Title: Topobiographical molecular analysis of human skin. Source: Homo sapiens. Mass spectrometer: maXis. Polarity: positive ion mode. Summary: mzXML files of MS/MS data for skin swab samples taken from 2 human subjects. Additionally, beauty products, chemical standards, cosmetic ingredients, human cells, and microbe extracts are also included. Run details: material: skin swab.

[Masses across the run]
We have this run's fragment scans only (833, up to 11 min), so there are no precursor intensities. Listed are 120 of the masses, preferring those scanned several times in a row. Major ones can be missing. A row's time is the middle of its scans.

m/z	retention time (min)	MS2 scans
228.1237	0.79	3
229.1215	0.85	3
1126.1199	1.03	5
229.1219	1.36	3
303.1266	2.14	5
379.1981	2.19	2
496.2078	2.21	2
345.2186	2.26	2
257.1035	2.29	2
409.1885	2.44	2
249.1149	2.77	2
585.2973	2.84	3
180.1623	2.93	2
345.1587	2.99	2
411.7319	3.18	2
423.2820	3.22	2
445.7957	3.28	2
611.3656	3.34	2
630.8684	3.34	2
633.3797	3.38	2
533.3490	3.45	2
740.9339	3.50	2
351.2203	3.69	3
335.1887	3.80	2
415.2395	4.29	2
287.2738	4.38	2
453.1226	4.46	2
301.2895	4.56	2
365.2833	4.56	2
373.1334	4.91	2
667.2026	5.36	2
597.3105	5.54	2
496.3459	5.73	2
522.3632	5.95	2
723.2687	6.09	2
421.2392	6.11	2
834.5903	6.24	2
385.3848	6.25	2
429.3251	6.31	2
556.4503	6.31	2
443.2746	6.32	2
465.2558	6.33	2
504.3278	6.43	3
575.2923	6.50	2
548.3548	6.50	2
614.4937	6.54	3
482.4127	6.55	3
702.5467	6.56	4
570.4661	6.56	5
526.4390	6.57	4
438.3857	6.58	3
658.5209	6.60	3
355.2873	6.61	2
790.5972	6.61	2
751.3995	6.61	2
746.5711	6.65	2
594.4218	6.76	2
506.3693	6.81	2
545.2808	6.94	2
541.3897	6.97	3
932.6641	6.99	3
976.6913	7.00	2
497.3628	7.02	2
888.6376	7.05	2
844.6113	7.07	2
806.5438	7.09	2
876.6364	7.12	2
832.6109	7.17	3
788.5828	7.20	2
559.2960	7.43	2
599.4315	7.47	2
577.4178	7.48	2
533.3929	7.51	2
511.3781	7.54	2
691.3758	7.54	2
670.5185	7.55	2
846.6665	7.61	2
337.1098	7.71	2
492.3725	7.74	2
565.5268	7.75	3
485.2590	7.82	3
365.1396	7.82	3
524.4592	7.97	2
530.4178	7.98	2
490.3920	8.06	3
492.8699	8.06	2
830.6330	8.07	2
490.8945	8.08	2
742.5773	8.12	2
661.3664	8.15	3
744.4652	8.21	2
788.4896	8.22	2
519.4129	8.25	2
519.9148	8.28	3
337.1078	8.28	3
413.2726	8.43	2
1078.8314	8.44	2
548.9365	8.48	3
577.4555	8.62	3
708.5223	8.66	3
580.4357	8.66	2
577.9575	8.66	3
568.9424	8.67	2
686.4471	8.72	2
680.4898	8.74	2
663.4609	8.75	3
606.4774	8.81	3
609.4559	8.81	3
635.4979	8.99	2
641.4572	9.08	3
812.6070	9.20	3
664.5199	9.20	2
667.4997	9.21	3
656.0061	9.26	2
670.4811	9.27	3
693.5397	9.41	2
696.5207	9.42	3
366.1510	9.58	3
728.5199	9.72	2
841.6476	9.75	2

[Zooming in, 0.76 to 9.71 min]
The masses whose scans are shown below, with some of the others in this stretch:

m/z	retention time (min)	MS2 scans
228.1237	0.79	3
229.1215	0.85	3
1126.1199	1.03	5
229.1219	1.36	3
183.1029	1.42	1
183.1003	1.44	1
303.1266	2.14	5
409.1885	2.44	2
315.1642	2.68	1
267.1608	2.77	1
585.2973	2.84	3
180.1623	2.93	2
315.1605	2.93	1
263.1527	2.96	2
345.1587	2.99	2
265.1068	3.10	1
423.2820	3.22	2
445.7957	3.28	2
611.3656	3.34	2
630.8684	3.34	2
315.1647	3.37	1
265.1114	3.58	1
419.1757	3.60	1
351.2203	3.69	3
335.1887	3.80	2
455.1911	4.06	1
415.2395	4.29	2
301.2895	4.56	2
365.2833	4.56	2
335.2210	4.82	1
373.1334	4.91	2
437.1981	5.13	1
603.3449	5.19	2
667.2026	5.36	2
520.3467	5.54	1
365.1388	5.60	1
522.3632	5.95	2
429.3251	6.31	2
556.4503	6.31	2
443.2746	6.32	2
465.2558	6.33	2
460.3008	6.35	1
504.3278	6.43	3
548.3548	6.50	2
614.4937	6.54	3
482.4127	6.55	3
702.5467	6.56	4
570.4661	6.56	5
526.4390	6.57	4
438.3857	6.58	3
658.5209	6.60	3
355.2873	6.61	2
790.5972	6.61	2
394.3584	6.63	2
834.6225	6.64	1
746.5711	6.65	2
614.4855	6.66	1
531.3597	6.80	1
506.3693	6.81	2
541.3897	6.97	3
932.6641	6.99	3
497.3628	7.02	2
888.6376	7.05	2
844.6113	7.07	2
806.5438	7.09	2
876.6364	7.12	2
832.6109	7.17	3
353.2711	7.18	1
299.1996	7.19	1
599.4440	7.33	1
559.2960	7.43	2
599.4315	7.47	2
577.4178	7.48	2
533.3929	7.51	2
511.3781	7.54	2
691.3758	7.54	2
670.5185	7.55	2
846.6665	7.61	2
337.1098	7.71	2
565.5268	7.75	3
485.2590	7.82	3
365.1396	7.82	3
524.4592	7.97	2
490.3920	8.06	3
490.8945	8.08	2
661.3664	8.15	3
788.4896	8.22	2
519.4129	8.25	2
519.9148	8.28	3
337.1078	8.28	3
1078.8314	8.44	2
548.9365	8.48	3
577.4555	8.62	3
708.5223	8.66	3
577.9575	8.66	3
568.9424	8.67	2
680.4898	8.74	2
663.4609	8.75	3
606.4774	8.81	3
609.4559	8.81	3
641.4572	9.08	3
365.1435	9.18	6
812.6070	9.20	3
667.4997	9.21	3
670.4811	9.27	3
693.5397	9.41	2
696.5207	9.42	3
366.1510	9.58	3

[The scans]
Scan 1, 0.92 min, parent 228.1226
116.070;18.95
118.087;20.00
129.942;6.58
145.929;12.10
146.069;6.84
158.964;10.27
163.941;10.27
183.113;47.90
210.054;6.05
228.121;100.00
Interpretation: Tentative composition C9H19NNaO4+. This ion alone may not settle the call.

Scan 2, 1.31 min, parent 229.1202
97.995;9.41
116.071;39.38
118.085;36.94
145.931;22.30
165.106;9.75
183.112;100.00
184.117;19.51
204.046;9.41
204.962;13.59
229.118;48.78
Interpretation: Tentatively Pyroglutamylvaline, CC(C)C(NC(=O)C1CCC(=O)N1)C(=O)O or a related isomer (C10H16N2O4, [M+H]+).
Assigned peaks:
- 116.071 C5H10NO2+ loss of C5H7NO2
- 118.085 C5H12NO2+ loss of C5H5NO2
- 183.112 C9H15N2O2+ loss of CH2O2
- 229.118 C10H17N2O4+ (precursor)
Ranked candidates for C10H16N2O4 [M+H]+:
- Pyroglutamylvaline, CC(C)C(NC(=O)C1CCC(=O)N1)C(=O)O (45%)
- other (55%)

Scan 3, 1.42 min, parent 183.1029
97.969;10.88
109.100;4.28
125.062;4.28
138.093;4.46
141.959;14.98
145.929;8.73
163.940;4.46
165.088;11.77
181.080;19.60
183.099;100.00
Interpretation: Tentative composition C10H15O3+. A better scan would help confirm this.

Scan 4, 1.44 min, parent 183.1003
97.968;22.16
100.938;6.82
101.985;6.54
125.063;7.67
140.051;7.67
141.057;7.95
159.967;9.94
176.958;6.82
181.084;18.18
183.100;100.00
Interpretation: Tentative composition C10H15O3+. A better scan would help confirm this.

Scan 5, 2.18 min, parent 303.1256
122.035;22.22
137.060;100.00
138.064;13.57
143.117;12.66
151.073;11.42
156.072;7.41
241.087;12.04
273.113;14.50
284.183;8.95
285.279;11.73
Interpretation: Tentative composition C17H19O5+.
Assigned peaks:
- 137.060 C8H9O2+ loss of C9H10O3
- 151.073 C9H11O2+ loss of C8H8O3
- 241.087 C15H13O3+ loss of C2H6O2
- 273.113 C16H17O4+ loss of CH2O

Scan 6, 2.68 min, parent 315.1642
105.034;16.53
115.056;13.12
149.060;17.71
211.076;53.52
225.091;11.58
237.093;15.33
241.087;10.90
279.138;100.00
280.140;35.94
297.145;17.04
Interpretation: Likely metal adduct ion.

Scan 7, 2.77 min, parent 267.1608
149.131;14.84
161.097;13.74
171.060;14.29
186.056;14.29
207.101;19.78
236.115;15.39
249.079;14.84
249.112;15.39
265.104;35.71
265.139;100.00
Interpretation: Tentative composition C15H23O4+. A better scan would help confirm this.

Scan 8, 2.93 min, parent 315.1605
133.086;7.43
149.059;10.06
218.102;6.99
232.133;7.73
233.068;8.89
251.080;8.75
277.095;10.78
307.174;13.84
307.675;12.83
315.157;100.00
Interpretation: Tentative composition C19H23O4+. A better scan would help confirm this.

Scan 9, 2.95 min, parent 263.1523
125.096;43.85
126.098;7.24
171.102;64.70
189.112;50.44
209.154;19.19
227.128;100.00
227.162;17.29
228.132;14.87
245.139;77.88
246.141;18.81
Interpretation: Likely formula C12H22O6 ([M+H]+, ion C12H23O6+).
Assigned peaks:
- 125.096 C8H13O+ loss of C4H10O5
- 171.102 C9H15O3+ loss of C3H8O3
- 189.112 C9H17O4+ loss of C3H6O2
- 227.128 C12H19O4+ loss of 2 H2O
- 245.139 C12H21O5+ loss of H2O

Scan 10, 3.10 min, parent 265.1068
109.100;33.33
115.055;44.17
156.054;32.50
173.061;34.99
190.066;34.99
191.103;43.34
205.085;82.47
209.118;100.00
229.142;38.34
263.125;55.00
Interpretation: Tentative composition C14H17O5+. A better scan would help confirm this.

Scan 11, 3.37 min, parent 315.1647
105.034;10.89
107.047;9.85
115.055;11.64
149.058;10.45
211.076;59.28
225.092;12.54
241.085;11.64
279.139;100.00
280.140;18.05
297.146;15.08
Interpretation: Likely metal adduct ion.

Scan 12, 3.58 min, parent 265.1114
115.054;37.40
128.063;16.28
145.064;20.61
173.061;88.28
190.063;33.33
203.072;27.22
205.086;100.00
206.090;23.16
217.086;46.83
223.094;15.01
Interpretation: Likely metal adduct ion.

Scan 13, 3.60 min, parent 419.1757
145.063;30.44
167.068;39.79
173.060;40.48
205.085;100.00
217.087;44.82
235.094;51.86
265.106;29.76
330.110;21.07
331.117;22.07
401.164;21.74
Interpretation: Likely metal adduct ion.

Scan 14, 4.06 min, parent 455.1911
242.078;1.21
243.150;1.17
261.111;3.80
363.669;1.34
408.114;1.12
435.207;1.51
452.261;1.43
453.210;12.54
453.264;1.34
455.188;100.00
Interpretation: Tentative composition C20H32NaO10+. This ion alone may not settle the call.

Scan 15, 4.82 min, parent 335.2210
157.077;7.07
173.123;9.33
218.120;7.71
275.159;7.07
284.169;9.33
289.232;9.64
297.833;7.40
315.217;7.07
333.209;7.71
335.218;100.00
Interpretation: Tentative composition C20H31O4+. A better scan would help confirm this.

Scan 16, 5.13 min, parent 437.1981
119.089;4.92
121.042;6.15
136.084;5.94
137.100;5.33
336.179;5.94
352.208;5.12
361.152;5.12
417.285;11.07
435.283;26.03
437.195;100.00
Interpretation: Tentative composition C22H27FN4NaO3+. This ion alone may not settle the call.

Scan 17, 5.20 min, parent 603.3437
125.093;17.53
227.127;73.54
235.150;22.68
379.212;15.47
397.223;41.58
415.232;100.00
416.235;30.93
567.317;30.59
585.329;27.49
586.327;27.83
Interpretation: Tentative composition C30H51O12+.
Assigned peaks:
- 227.127 C12H19O4+
- 235.150 C11H23O5+
- 379.212 C21H31O6+
- 397.223 C21H33O7+
- 415.232 C21H35O8+ loss of C9H16O4
- 567.317 C30H47O10+ loss of 2 H2O
- 585.329 C30H49O11+ loss of H2O

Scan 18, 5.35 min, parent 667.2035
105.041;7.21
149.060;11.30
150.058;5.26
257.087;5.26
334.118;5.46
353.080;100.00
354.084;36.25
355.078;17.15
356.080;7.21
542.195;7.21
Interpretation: Tentative composition C32H36NaO14+. A better scan would help confirm this.
Assigned peaks:
- 149.060 C9H9O2+
- 257.087 C8H17O9+

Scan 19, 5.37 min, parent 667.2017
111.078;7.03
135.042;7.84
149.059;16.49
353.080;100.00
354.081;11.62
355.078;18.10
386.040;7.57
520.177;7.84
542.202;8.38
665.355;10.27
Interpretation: Tentative composition C32H36NaO14+. A better scan would help confirm this.
Assigned peaks:
- 111.078 C5H12NaO+
- 149.059 C9H9O2+

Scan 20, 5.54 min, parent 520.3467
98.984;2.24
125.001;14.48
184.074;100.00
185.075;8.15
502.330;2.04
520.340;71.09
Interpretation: Probably LPC 18:2, C26H50NO7P, as [M+H]+.
Assigned peaks:
- 125.001 C2H6O4P+
- 520.340 C26H51NO7P+ (precursor)

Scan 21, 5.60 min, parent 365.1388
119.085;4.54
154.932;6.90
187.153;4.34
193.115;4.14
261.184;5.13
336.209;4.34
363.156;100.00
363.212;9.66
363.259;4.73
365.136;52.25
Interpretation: Tentative composition C20H22NaO5+. This ion alone may not settle the call. Some main peaks are unassigned, so the spectrum may be mixed.

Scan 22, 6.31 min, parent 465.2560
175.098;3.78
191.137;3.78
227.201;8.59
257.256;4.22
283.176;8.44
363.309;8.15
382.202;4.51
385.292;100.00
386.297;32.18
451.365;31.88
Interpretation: Tentatively CCCCCCCCCCCCOCCOCCOCCOCCOP(=O)(O)O or a related isomer (C20H43O8P, [M+Na]+). This ion alone may not settle the call.
Assigned peaks:
- 227.201 C14H27O2+
- 363.309 C20H43O5+ loss of NaO3P
- 385.292 C20H42NaO5+ loss of HPO3

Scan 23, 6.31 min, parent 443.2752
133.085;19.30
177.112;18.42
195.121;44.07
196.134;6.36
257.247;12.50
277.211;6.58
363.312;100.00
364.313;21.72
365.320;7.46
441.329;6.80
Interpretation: Comes out with scan 22, and the two masses fit one molecule, C20H43O8P, as [M+Na]+ there and [M+H]+ here. Tentatively CCCCCCCCCCCCOCCOCCOCCOCCOP(=O)(O)O or a related isomer (C20H43O8P, [M+H]+).
Assigned peaks:
- 133.085 C6H13O3+
- 177.112 C8H17O4+
- 195.121 C8H19O5+
- 257.247 C16H33O2+ loss of C4H11O6P
- 363.312 C20H43O5+ loss of HPO3

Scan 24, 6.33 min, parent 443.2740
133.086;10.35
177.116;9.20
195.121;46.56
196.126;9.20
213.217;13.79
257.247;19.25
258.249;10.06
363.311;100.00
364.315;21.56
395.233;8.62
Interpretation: Appears at about the same time as scan 22, and together they fit one molecule, C20H43O8P, as [M+Na]+ there and [M+H]+ here. Tentatively CCCCCCCCCCCCOCCOCCOCCOCCOP(=O)(O)O or a related isomer (C20H43O8P, [M+H]+). A better scan would help confirm this.
Assigned peaks:
- 133.086 C6H13O3+
- 195.121 C8H19O5+
- 257.247 C16H33O2+ loss of C4H11O6P
- 363.311 C20H43O5+ loss of HPO3

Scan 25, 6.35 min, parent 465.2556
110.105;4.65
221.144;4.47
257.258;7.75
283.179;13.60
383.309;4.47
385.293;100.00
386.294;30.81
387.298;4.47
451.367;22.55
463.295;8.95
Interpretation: Tentatively CCCCCCCCCCCCOCCOCCOCCOCCOP(=O)(O)O or a related isomer (C20H43O8P, [M+Na]+). This ion alone may not settle the call.
Assigned peaks:
- 385.293 C20H42NaO5+ loss of HPO3

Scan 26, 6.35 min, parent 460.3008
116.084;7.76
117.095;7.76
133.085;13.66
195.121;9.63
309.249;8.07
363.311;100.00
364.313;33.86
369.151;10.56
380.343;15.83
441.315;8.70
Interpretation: Comes out with scan 22, and together they fit one molecule, C20H43O8P, as [M+Na]+ there and [M+NH4]+ here. That would make the ion C20H47NO8P+.
Assigned peaks:
- 133.085 C6H13O3+
- 195.121 C8H19O5+
- 363.311 C20H43O5+ loss of H4NO3P

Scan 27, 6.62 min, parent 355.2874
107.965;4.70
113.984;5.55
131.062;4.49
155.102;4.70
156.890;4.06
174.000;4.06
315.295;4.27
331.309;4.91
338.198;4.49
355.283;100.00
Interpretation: Tentative composition C21H39O4+. A better scan would help confirm this.

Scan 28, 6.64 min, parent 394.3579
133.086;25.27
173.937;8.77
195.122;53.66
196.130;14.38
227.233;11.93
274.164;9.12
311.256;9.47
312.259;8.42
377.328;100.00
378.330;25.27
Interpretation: Likely formula C21H44O5 ([M+NH4]+, ion C21H48NO5+).
Assigned peaks:
- 195.122 C8H19O5+ loss of C13H29N
- 377.328 C21H45O5+ loss of NH3
Ranked candidates for C21H44O5 [M+NH4]+:
- 2-[2-[2-(2-tridecoxyethoxy)ethoxy]ethoxy]ethanol, CCCCCCCCCCCCCOCCOCCOCCOCCO (10%)
- other (90%)

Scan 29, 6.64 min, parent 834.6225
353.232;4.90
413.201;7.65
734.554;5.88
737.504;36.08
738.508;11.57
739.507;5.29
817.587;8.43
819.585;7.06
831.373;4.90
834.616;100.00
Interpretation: Tentative composition C41H88NO15+. A better scan would help confirm this.

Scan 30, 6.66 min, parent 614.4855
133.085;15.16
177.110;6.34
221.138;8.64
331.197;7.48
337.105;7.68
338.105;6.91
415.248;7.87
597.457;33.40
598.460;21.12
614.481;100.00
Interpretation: Tentative composition C31H68NO10+.
Assigned peaks:
- 133.085 C6H13O3+
- 177.110 C8H17O4+
- 221.138 C10H21O5+
- 415.248 C18H39O10+ loss of C13H29N
- 597.457 C31H65O10+ loss of NH3
- 614.481 C31H68NO10+ (precursor)

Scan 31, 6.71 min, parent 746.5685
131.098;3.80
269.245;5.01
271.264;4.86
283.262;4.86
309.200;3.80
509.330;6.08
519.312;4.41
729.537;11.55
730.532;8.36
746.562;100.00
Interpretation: Tentative composition C37H80NO13+. A better scan would help confirm this.

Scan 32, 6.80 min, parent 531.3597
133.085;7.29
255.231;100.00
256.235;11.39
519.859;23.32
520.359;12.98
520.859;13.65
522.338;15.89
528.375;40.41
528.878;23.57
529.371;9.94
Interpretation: Tentative composition C30H52NaO6+. This ion alone may not settle the call.

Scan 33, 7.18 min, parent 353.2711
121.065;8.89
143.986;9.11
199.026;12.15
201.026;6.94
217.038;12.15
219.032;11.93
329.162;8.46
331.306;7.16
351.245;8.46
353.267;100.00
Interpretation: Tentative composition C21H37O4+. A better scan would help confirm this.

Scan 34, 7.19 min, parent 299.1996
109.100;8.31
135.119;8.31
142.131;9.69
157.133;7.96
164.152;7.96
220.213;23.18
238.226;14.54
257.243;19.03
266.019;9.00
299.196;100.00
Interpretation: Tentative composition C18H28NaO2+. This ion alone may not settle the call.

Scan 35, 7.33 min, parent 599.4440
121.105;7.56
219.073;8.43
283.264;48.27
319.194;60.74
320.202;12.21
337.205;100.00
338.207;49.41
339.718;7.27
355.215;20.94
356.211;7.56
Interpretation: Tentative composition C32H64NaO8+. This ion alone may not settle the call. Some main peaks are unassigned, so the spectrum may be mixed.

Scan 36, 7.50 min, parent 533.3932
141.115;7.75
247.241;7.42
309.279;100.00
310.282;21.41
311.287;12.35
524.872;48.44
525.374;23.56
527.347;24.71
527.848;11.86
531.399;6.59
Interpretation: Tentative composition C31H53N2O5+.

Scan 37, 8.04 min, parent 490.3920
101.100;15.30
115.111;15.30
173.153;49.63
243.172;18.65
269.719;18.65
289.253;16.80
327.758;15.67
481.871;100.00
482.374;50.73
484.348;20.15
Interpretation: Tentative composition C30H52NO4+. A better scan would help confirm this. Some main peaks are unassigned, so the spectrum may be mixed.

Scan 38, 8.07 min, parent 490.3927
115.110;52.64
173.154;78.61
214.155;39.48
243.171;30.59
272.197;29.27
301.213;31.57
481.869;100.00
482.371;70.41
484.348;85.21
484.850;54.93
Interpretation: Tentative composition C30H52NO4+. A better scan would help confirm this.

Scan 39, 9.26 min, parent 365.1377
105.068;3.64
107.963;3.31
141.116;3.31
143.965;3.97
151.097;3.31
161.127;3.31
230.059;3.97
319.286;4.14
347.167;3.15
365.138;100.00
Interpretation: Tentative composition C20H22NaO5+. A better scan would help confirm this.

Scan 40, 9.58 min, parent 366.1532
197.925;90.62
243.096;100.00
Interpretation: Tentative composition C16H25NNaO7+. This ion alone may not settle the call.
Assigned peaks:
- 243.096 C13H16NaO3+ loss of C3H9NO4

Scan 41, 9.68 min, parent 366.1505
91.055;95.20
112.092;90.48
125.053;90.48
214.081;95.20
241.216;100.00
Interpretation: Tentative composition C16H25NNaO7+. This ion alone may not settle the call.

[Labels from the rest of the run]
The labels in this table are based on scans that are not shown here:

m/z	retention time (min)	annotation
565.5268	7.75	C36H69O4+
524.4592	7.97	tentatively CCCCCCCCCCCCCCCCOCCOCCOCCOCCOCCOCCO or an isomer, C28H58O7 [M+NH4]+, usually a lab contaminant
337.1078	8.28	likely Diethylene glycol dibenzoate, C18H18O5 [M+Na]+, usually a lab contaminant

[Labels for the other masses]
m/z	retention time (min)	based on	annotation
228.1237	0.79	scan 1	tentatively C9H19NNaO4+
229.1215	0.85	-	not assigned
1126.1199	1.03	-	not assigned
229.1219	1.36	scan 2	tentatively Pyroglutamylvaline or an isomer, C10H16N2O4 [M+H]+
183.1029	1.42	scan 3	tentatively C10H15O3+
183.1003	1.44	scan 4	tentatively C10H15O3+
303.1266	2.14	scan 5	tentatively C17H19O5+
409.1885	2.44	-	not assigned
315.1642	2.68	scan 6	probably a metal adduct ion
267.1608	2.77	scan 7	tentatively C15H23O4+
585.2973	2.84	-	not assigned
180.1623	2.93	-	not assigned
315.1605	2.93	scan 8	tentatively C19H23O4+
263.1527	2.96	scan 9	probably C12H22O6 [M+H]+
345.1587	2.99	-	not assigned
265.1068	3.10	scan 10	tentatively C14H17O5+
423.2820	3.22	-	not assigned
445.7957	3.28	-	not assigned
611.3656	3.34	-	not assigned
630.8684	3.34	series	probably a PEG-type polymer or detergent, in a series with steps of C2H4O
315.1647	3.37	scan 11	probably a metal adduct ion
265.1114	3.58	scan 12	probably a metal adduct ion
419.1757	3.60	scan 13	probably a metal adduct ion
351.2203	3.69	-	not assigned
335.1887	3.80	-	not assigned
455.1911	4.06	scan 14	tentatively C20H32NaO10+
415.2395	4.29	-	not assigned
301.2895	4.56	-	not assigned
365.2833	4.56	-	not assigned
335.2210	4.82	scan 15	tentatively C20H31O4+
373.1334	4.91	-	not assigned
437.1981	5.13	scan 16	tentatively C22H27FN4NaO3+
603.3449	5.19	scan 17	tentatively C30H51O12+
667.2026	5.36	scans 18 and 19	tentatively C32H36NaO14+
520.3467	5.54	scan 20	likely LPC 18:2, C26H50NO7P [M+H]+
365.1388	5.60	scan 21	tentatively C20H22NaO5+ (the spectrum may be mixed)
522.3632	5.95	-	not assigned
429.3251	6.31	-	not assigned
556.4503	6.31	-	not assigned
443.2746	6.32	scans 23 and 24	tentatively CCCCCCCCCCCCOCCOCCOCCOCCOP(=O)(O)O or an isomer, C20H43O8P [M+H]+, usually a lab contaminant
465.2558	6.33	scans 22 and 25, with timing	probably [M+Na]+ of the molecule that gives 443.2746 (tentatively CCCCCCCCCCCCOCCOCCOCCOCCOP(=O)(O)O or an isomer), usually a lab contaminant
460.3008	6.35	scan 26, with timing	probably [M+NH4]+ of the molecule that gives 443.2746 (tentatively CCCCCCCCCCCCOCCOCCOCCOCCOP(=O)(O)O or an isomer), usually a lab contaminant
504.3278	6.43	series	probably a PEG-type polymer or detergent, in a series with steps of C2H4O
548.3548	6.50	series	probably a PEG-type polymer or detergent, in a series with steps of C2H4O
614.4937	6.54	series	probably a PEG-type polymer or detergent, in a series with steps of C2H4O
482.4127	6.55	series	probably a PEG-type polymer or detergent, in a series with steps of C2H4O
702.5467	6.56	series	probably a PEG-type polymer or detergent, in a series with steps of C2H4O
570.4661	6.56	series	probably a PEG-type polymer or detergent, in a series with steps of C2H4O
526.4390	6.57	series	probably a PEG-type polymer or detergent, in a series with steps of C2H4O
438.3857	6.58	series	probably a PEG-type polymer or detergent, in a series with steps of C2H4O
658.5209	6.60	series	probably a PEG-type polymer or detergent, in a series with steps of C2H4O
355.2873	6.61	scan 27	tentatively C21H39O4+
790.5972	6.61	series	probably a PEG-type polymer or detergent, in a series with steps of C2H4O
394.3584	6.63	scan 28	probably C21H44O5 [M+NH4]+, in a PEG-type series, so probably a contaminant
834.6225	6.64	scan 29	tentatively C41H88NO15+, in a PEG-type series, so probably a contaminant
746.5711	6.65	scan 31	tentatively C37H80NO13+, in a PEG-type series, so probably a contaminant
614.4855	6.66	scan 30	tentatively C31H68NO10+
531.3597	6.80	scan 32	tentatively C30H52NaO6+
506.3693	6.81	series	probably a PEG-type polymer or detergent, in a series with steps of C2H4O
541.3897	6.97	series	probably a PEG-type polymer or detergent, in a series with steps of C2H4O
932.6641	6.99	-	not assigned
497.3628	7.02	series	probably a PEG-type polymer or detergent, in a series with steps of C2H4O
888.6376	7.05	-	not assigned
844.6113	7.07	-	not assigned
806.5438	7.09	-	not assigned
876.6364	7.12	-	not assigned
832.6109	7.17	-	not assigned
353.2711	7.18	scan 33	tentatively C21H37O4+
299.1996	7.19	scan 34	tentatively C18H28NaO2+
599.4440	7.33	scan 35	tentatively C32H64NaO8+ (the spectrum may be mixed)
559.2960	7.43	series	probably a PEG-type polymer or detergent, in a series with steps of C2H4O
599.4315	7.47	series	probably a PEG-type polymer or detergent, in a series with steps of C2H4O
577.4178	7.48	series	probably a PEG-type polymer or detergent, in a series with steps of C2H4O
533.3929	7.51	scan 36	tentatively C31H53N2O5+
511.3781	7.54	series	probably a PEG-type polymer or detergent, in a series with steps of C2H4O
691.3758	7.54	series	probably a PEG-type polymer or detergent, in a series with steps of C2H4O
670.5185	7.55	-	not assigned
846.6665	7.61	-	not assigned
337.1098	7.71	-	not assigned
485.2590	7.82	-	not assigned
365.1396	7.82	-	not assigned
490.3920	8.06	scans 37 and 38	tentatively C30H52NO4+ (the spectrum may be mixed)
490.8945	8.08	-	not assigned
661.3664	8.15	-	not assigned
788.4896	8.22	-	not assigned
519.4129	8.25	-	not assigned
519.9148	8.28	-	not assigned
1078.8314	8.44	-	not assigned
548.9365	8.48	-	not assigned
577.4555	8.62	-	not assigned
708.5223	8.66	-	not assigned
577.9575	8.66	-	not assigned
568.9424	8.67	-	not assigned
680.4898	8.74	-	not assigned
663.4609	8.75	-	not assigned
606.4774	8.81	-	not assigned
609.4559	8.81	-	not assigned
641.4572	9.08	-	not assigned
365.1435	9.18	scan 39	tentatively C20H22NaO5+
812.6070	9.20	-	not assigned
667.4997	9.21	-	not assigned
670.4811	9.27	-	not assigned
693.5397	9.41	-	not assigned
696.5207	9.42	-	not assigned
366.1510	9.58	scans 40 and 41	tentatively C16H25NNaO7+

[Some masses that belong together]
- At 6.32 min, 3 masses probably come from one molecule, tentatively CCCCCCCCCCCCOCCOCCOCCOCCOP(=O)(O)O or an isomer (C20H43O8P), usually a lab contaminant: 443.2746 [M+H]+, 465.2558 [M+Na]+ and 460.3008 [M+NH4]+.